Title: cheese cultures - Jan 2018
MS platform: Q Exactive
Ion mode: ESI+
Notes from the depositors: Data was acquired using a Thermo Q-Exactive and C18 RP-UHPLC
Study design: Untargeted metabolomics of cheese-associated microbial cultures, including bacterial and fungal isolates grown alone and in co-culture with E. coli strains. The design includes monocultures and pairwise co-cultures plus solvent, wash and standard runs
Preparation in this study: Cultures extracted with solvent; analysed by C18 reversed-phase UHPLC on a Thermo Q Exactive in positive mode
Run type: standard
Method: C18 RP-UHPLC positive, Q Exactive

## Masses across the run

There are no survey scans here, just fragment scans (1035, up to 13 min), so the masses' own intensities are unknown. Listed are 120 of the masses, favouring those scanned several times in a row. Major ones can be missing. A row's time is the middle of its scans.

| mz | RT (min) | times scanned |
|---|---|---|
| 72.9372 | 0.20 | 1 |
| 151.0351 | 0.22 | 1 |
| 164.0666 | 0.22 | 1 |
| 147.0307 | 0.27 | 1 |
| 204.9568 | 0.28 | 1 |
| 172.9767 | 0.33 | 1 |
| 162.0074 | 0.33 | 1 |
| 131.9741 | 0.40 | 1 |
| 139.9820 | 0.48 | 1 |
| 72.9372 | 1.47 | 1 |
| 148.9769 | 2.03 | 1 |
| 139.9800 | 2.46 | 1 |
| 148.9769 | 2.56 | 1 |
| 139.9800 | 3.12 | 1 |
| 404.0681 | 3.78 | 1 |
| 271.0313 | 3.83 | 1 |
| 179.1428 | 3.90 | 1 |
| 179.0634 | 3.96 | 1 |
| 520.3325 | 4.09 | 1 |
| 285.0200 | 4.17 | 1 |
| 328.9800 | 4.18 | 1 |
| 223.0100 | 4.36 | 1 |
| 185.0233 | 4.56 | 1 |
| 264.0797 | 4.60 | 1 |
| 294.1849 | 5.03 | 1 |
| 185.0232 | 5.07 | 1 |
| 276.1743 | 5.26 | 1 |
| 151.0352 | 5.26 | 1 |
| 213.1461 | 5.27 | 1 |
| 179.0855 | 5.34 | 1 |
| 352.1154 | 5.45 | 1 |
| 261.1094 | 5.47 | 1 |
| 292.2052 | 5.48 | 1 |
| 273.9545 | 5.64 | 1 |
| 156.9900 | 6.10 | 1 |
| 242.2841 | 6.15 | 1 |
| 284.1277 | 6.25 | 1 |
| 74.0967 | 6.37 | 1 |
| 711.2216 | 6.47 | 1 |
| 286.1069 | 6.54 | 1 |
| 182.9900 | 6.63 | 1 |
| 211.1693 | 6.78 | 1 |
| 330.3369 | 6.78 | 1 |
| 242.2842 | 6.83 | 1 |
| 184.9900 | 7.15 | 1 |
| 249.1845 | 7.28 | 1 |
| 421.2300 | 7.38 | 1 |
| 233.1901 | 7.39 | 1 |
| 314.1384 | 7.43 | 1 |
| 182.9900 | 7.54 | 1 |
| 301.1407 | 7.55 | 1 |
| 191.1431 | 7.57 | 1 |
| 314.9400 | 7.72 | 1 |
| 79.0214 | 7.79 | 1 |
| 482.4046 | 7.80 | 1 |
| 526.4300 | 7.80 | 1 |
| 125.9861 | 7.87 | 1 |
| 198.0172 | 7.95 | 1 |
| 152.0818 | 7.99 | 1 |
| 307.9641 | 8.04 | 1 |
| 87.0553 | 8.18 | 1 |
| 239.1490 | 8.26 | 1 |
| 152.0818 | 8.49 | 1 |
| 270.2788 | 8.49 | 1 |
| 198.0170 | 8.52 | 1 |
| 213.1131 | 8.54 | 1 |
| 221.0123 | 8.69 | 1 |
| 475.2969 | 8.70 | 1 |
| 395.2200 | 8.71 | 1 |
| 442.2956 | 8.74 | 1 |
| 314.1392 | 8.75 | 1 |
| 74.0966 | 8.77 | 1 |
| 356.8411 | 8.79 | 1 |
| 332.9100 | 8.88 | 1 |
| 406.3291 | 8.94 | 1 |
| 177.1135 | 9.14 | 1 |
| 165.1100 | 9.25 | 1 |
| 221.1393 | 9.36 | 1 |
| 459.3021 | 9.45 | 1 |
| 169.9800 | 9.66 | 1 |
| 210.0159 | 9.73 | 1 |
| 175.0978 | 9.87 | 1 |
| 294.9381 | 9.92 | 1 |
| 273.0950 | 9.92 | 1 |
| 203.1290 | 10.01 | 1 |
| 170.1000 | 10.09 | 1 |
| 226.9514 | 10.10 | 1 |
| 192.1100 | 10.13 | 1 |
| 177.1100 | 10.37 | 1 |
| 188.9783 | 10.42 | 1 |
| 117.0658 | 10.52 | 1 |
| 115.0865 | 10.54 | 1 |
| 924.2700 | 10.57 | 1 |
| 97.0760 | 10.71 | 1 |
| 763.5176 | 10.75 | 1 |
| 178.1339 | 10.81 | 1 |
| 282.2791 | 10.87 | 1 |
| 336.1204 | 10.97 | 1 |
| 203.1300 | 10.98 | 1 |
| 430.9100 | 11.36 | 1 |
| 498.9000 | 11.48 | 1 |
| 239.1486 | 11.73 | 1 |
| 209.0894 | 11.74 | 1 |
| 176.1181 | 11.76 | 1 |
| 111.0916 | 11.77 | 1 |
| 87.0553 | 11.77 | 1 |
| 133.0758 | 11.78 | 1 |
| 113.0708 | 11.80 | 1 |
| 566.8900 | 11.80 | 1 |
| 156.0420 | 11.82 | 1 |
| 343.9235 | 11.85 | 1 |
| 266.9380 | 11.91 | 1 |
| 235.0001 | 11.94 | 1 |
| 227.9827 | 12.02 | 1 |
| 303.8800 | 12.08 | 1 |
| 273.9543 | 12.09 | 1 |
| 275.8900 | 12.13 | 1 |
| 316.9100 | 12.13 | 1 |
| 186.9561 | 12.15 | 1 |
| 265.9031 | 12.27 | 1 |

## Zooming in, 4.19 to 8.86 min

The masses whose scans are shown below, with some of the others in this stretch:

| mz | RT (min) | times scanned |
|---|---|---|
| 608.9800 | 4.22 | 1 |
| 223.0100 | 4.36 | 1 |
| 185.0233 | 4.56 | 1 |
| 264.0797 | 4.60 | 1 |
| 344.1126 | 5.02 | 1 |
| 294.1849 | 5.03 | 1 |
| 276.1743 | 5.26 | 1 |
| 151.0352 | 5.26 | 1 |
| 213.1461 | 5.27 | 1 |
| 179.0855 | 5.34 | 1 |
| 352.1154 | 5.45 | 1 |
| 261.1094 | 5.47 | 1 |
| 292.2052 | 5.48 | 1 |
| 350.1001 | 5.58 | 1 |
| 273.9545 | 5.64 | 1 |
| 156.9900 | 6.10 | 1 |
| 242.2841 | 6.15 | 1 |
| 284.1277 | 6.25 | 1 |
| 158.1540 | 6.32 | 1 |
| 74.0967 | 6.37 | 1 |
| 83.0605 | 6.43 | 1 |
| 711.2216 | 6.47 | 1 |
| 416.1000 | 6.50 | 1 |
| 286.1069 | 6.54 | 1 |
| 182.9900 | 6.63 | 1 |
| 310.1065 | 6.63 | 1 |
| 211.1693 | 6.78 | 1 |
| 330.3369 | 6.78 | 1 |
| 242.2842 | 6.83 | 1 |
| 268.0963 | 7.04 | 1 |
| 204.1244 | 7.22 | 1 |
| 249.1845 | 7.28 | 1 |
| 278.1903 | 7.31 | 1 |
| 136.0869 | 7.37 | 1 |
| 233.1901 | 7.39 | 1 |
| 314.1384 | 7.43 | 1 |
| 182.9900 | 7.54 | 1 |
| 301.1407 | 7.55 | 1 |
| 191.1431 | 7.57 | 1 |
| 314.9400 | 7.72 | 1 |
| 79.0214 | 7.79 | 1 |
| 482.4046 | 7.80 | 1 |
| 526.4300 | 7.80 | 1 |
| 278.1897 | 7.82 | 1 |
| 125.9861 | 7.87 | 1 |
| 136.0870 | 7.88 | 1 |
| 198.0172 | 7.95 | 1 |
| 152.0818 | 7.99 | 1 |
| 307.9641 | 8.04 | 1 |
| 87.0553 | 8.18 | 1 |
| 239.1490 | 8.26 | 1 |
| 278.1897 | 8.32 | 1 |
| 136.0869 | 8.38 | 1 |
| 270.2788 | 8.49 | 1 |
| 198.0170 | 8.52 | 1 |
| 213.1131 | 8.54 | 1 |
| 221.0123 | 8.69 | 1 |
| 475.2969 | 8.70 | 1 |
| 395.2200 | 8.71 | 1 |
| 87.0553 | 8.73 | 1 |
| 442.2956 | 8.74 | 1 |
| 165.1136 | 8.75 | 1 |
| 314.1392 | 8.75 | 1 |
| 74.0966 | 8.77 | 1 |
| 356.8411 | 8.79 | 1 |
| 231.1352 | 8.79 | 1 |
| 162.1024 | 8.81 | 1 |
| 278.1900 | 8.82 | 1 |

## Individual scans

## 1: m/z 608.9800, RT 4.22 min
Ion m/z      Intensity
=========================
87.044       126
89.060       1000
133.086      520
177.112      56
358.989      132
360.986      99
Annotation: Formula: undetermined. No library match.

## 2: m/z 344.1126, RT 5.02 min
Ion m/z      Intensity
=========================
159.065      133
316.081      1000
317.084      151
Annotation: Precursor loses C2H4 to 316.081. Formula candidates: C18H18NO6+ 0.66. If right, neutral C18H17NO6, [M+H]+. Under C18H18NO6+: assigned ions: 316.081 C16H14NO6+, 159.065 C7H11O4+. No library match.

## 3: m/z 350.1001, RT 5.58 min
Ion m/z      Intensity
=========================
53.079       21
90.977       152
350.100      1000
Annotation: The ion is C18H17NNaO5+. Another ion of the same compound would help confirm this.

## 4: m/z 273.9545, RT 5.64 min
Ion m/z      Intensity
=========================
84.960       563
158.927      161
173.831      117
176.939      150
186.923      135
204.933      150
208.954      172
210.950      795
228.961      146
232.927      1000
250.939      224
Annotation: Likely inorganic or metal-containing ion.

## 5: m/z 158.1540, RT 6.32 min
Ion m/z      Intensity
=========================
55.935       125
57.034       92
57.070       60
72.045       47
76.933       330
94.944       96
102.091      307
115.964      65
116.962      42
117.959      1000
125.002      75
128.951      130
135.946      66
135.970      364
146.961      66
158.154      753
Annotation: Ion C9H20NO+, likely [M+H]+ of C9H19NO; structure open. Some main peaks are unassigned, so the spectrum may be mixed.

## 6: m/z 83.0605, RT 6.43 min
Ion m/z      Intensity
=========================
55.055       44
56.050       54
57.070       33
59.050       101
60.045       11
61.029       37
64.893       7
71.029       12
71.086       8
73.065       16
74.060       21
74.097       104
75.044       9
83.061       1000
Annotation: Tentative composition C4H7N2+.

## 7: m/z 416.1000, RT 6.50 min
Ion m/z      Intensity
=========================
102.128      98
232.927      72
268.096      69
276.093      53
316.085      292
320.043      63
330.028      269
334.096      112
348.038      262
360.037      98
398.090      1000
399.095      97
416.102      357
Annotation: Precursor loses H2O to 398.090, C5H8 to 348.038. Formula: undetermined. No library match.

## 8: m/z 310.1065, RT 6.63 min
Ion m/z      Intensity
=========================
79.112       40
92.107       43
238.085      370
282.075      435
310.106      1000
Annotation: Ion C18H16NO4+, likely [M+H]+ of C18H15NO4; structure open.
Peaks: 310.106 C18H16NO4+ precursor; 282.075 C16H12NO4+ (C2H4 lost); 238.085 C15H12NO2+ (C3H4O2 lost)
Ranked candidates for C18H15NO4 [M+H]+: ethyl 4-(1,3-dioxo-4H-isoquinolin-2-yl)benzoate, CCOC(=O)c1ccc(N2C(=O)Cc3ccccc3C2=O)cc1, p=0.40; ethyl 2-(4-hydroxyphenyl)-4-oxoquinoline-1-carboxylate, CCOC(=O)n1c(-c2ccc(O)cc2)cc(=O)c2ccccc21, p=0.10; not listed, p=0.50

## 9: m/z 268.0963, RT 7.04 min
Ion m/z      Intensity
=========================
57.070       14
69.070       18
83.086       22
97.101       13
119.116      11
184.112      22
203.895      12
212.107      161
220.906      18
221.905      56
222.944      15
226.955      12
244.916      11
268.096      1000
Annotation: The ion is C16H14NO3+. Likely class: Coumarins and derivatives.
Peaks: 268.096 C16H14NO3+ precursor; 212.107 C14H14NO+ (C2O2 lost); 184.112 C13H14N+ (C3O3 lost)

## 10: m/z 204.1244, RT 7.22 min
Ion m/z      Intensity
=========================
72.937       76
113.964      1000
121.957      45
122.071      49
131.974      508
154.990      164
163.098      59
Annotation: Tentative composition C10H14N5+. This spectrum alone may not be enough to confirm it. Some main peaks are unassigned, so the spectrum may be mixed.

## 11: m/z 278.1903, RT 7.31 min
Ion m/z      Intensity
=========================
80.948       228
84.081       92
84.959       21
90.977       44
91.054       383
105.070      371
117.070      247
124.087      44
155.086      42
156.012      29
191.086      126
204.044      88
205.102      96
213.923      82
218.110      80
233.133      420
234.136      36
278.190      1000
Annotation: The ion is C20H24N+. Likely class: Dibenzocycloheptenes.
Peaks: 278.190 C20H24N+ precursor; 233.133 C18H17+ (C2H7N lost); 218.110 C17H14+•; 205.102 C16H13+ (C4H11N lost); 191.086 C15H11+ (C5H13N lost); 155.086 C12H11+; 117.070 C9H9+; 105.070 C8H9+; 91.054 C7H7+; 84.081 C5H10N+

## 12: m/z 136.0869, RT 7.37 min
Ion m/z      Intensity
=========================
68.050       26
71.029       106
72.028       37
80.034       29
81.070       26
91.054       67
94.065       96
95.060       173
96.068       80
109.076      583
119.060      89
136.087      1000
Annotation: The ion is C7H10N3+.
Peaks: 136.087 C7H10N3+ precursor; 119.060 C7H7N2+ (NH3 lost); 109.076 C6H9N2+ (HCN lost); 95.060 C5H7N2+ (C2H3N lost); 94.065 C6H8N+ (CH2N2 lost); 81.070 C6H9+ (CHN3 lost); 68.050 C4H6N+ (C3H4N2 lost)

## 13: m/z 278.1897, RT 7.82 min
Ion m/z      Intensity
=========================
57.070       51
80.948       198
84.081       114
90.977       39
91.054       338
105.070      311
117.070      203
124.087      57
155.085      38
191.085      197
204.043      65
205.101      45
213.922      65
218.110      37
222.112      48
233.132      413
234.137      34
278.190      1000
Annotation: The ion is C20H24N+.
Peaks: 278.190 C20H24N+ precursor; 233.132 C18H17+ (C2H7N lost); 205.101 C16H13+ (C4H11N lost); 191.085 C15H11+ (C5H13N lost); 155.085 C12H11+; 117.070 C9H9+; 105.070 C8H9+; 91.054 C7H7+; 84.081 C5H10N+; 57.070 C4H9+

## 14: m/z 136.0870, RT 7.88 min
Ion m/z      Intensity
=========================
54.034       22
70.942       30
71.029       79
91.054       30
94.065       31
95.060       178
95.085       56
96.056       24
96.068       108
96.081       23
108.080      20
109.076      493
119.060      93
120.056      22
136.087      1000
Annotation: The ion is C7H10N3+.
Peaks: 136.087 C7H10N3+ precursor; 120.056 C6H6N3+ (CH4 lost); 119.060 C7H7N2+ (NH3 lost); 109.076 C6H9N2+ (HCN lost); 96.081 C6H10N+ (CN2 lost); 96.056 C4H6N3+ (C3H4 lost); 95.060 C5H7N2+ (C2H3N lost); 94.065 C6H8N+ (CH2N2 lost); 54.034 C3H4N+ (C4H6N2 lost)

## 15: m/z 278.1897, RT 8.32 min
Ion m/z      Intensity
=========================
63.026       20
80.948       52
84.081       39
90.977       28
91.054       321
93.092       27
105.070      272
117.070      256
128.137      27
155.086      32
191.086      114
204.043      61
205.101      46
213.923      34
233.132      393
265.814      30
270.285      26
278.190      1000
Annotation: The ion is C20H24N+. Likely class: Dibenzocycloheptenes.
Peaks: 278.190 C20H24N+ precursor; 233.132 C18H17+ (C2H7N lost); 205.101 C16H13+ (C4H11N lost); 191.086 C15H11+ (C5H13N lost); 155.086 C12H11+; 117.070 C9H9+; 105.070 C8H9+; 91.054 C7H7+; 84.081 C5H10N+

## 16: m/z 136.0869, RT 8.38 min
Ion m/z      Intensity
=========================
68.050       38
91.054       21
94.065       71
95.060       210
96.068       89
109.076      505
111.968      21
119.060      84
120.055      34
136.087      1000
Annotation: The ion is C7H10N3+.
Peaks: 136.087 C7H10N3+ precursor; 120.055 C6H6N3+ (CH4 lost); 119.060 C7H7N2+ (NH3 lost); 109.076 C6H9N2+ (HCN lost); 95.060 C5H7N2+ (C2H3N lost); 94.065 C6H8N+ (CH2N2 lost); 68.050 C4H6N+ (C3H4N2 lost)

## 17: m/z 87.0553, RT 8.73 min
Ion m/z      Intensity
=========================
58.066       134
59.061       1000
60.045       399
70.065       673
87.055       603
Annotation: Ion C3H7N2O+, likely [M+H]+ of C3H6N2O; structure open. Likely class: Carboxylic acids and derivatives.
Peaks: 87.055 C3H7N2O+ precursor; 60.045 C2H6NO+ (HCN lost); 59.061 C2H7N2+ (CO lost)
Ranked candidates for C3H6N2O [M+H]+: N-methanimidoyl-N-methylformamide, CN(C=N)C=O, p=0.31; 3-aminoazetidin-2-one, NC1CNC1=O, p=0.07; N-(methyliminomethyl)formamide, CN=CNC=O, p=0.05; not listed, p=0.57

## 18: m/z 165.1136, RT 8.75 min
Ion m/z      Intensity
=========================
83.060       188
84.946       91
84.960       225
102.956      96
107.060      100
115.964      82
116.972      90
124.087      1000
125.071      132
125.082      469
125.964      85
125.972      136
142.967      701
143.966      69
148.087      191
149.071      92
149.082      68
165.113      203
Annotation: Tentative composition C8H13N4+.
Peaks: 165.113 C8H13N4+ precursor; 149.082 C7H9N4+ (CH4 lost); 148.087 C8H10N3+ (NH3 lost); 125.082 C5H9N4+ (C3H4 lost); 124.087 C6H10N3+ (C2H3N lost); 107.060 C6H7N2+ (C2H6N2 lost); 83.060 C4H7N2+ (C4H6N2 lost)

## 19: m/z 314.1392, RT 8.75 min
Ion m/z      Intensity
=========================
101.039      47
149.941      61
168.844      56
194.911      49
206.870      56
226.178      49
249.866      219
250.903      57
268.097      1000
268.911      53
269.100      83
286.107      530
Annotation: Likely Coumarin 314, CCOC(=O)c1cc2cc3c4c(c2oc1=O)CCCN4CCC3 or a close isomer (C18H19NO4, [M+H]+). Likely class: Coumarins and derivatives.
Peaks: 286.107 C16H16NO4+ (C2H4 lost); 268.097 C16H14NO3+ (C2H6O lost); 101.039 C8H5+
Ranked candidates for C18H19NO4 [M+H]+: Coumarin 314, CCOC(=O)c1cc2cc3c4c(c2oc1=O)CCCN4CCC3, p=0.46; not listed, p=0.54

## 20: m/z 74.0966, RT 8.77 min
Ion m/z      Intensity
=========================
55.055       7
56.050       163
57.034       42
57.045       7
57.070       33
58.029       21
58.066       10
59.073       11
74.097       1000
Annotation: Tentative composition C4H12N+. May be an in-source fragment.

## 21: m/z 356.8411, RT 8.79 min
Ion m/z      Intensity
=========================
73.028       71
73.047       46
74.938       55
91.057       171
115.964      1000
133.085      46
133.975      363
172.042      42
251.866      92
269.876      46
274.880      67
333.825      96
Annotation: Likely inorganic or metal-containing ion.

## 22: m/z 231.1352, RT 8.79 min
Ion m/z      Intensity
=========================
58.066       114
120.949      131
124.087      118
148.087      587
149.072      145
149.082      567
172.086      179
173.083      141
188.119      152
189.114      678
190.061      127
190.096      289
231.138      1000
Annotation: Tentative composition C11H15N6+.
Peaks: 190.096 C8H10N6+•; 189.114 C10H13N4+ (CH2N2 lost); 172.086 C10H10N3+ (CH5N3 lost); 149.082 C7H9N4+ (C4H6N2 lost); 148.087 C8H10N3+ (C3H5N3 lost); 124.087 C6H10N3+; 58.066 C3H8N+
Ranked candidates for C11H14N6 [M+H]+: Cc1cc(Nc2nc(C)cc(C)n2)nc(N)n1 (in silico), p=0.12; Cc1cc(Nc2cc(C3CC3)[nH]n2)nc(N)n1, p=0.04; not listed, p=0.84

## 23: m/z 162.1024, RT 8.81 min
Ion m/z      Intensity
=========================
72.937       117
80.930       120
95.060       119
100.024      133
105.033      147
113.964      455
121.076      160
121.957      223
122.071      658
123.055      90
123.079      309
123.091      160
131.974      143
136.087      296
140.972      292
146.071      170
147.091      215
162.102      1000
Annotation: Tentative composition C9H12N3+.

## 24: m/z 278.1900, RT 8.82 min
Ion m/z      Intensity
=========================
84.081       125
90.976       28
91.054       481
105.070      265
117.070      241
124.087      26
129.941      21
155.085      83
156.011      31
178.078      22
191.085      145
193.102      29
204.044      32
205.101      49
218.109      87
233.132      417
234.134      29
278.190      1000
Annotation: The ion is C20H24N+.
Peaks: 278.190 C20H24N+ precursor; 233.132 C18H17+ (C2H7N lost); 218.109 C17H14+•; 205.101 C16H13+ (C4H11N lost); 193.102 C15H13+ (C5H11N lost); 191.085 C15H11+ (C5H13N lost); 155.085 C12H11+; 117.070 C9H9+; 105.070 C8H9+; 91.054 C7H7+; 84.081 C5H10N+

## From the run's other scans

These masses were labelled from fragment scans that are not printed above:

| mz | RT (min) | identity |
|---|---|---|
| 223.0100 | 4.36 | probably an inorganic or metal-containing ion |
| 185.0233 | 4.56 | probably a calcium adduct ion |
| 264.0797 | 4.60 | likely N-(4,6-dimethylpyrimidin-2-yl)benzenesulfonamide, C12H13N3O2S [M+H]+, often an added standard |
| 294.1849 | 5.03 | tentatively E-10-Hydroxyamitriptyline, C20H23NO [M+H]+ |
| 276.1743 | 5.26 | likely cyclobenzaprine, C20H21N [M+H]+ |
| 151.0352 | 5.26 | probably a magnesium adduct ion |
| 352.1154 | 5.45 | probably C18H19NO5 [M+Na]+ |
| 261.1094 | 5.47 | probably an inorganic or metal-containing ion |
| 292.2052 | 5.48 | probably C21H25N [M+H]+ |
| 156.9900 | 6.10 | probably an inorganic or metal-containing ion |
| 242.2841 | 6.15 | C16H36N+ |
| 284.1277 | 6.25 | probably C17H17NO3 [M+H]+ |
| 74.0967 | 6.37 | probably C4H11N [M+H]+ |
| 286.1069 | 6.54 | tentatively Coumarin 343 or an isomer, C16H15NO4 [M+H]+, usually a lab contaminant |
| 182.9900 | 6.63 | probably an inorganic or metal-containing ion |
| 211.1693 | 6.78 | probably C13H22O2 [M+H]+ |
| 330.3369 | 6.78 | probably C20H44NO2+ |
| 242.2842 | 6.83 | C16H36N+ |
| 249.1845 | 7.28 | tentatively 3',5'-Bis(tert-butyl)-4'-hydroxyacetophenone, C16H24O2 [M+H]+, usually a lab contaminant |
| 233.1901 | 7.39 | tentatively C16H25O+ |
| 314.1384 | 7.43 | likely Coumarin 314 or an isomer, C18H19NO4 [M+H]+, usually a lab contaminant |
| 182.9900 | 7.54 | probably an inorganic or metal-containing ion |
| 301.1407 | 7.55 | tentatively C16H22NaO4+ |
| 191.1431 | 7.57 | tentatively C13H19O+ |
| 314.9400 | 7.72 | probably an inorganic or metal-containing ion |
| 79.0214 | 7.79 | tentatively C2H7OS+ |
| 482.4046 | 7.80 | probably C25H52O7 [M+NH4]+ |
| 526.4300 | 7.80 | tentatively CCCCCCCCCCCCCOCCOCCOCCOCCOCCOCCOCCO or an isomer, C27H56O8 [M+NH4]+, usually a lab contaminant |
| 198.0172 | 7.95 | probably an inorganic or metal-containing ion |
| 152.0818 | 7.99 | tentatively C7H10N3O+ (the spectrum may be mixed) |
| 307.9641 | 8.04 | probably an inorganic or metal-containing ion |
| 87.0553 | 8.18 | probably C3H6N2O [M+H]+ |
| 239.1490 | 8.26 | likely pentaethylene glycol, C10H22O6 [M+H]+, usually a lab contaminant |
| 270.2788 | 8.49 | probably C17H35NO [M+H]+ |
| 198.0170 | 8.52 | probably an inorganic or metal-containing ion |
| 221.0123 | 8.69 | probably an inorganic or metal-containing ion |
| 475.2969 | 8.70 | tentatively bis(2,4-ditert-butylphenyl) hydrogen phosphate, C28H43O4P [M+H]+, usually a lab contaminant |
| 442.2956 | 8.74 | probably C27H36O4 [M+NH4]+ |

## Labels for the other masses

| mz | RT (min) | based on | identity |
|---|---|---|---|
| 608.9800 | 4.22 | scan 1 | unknown |
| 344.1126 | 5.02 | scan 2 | unknown |
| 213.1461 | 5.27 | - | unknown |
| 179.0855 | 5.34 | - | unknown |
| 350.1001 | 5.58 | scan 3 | probably C18H17NNaO5+ |
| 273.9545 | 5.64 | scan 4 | probably an inorganic or metal-containing ion |
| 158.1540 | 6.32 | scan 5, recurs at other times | probably C9H19NO [M+H]+ (the spectrum may be mixed) (perhaps background, or a peak's tail) |
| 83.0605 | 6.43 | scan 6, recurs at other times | tentatively C4H7N2+ (perhaps background, or a peak's tail) |
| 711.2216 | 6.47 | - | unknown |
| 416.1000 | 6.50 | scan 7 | unknown |
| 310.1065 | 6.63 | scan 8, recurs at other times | probably C18H15NO4 [M+H]+ (perhaps background, or a peak's tail) |
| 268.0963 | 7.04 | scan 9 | C16H14NO3+ |
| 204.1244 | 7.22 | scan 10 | tentatively C10H14N5+ (the spectrum may be mixed) |
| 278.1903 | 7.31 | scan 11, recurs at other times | C20H24N+ (perhaps background, or a peak's tail) |
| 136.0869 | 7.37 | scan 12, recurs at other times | C7H10N3+ (perhaps background, or a peak's tail) |
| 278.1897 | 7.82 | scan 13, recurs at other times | C20H24N+ (perhaps background, or a peak's tail) |
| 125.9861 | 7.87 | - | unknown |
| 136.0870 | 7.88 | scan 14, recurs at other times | C7H10N3+ (perhaps background, or a peak's tail) |
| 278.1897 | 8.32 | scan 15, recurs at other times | C20H24N+ (perhaps background, or a peak's tail) |
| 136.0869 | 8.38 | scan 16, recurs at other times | C7H10N3+ (perhaps background, or a peak's tail) |
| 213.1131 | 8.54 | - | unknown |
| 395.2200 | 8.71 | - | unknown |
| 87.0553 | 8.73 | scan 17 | probably C3H6N2O [M+H]+ |
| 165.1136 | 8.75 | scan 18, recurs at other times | tentatively C8H13N4+ (perhaps background, or a peak's tail) |
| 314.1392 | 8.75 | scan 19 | likely Coumarin 314 or an isomer, C18H19NO4 [M+H]+, usually a lab contaminant |
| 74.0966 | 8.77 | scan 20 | tentatively C4H12N+ |
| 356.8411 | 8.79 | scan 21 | probably an inorganic or metal-containing ion |
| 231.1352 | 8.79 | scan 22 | tentatively C11H15N6+ |
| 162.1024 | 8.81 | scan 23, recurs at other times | tentatively C9H12N3+ (perhaps background, or a peak's tail) |
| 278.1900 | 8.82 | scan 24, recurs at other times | C20H24N+ (perhaps background, or a peak's tail) |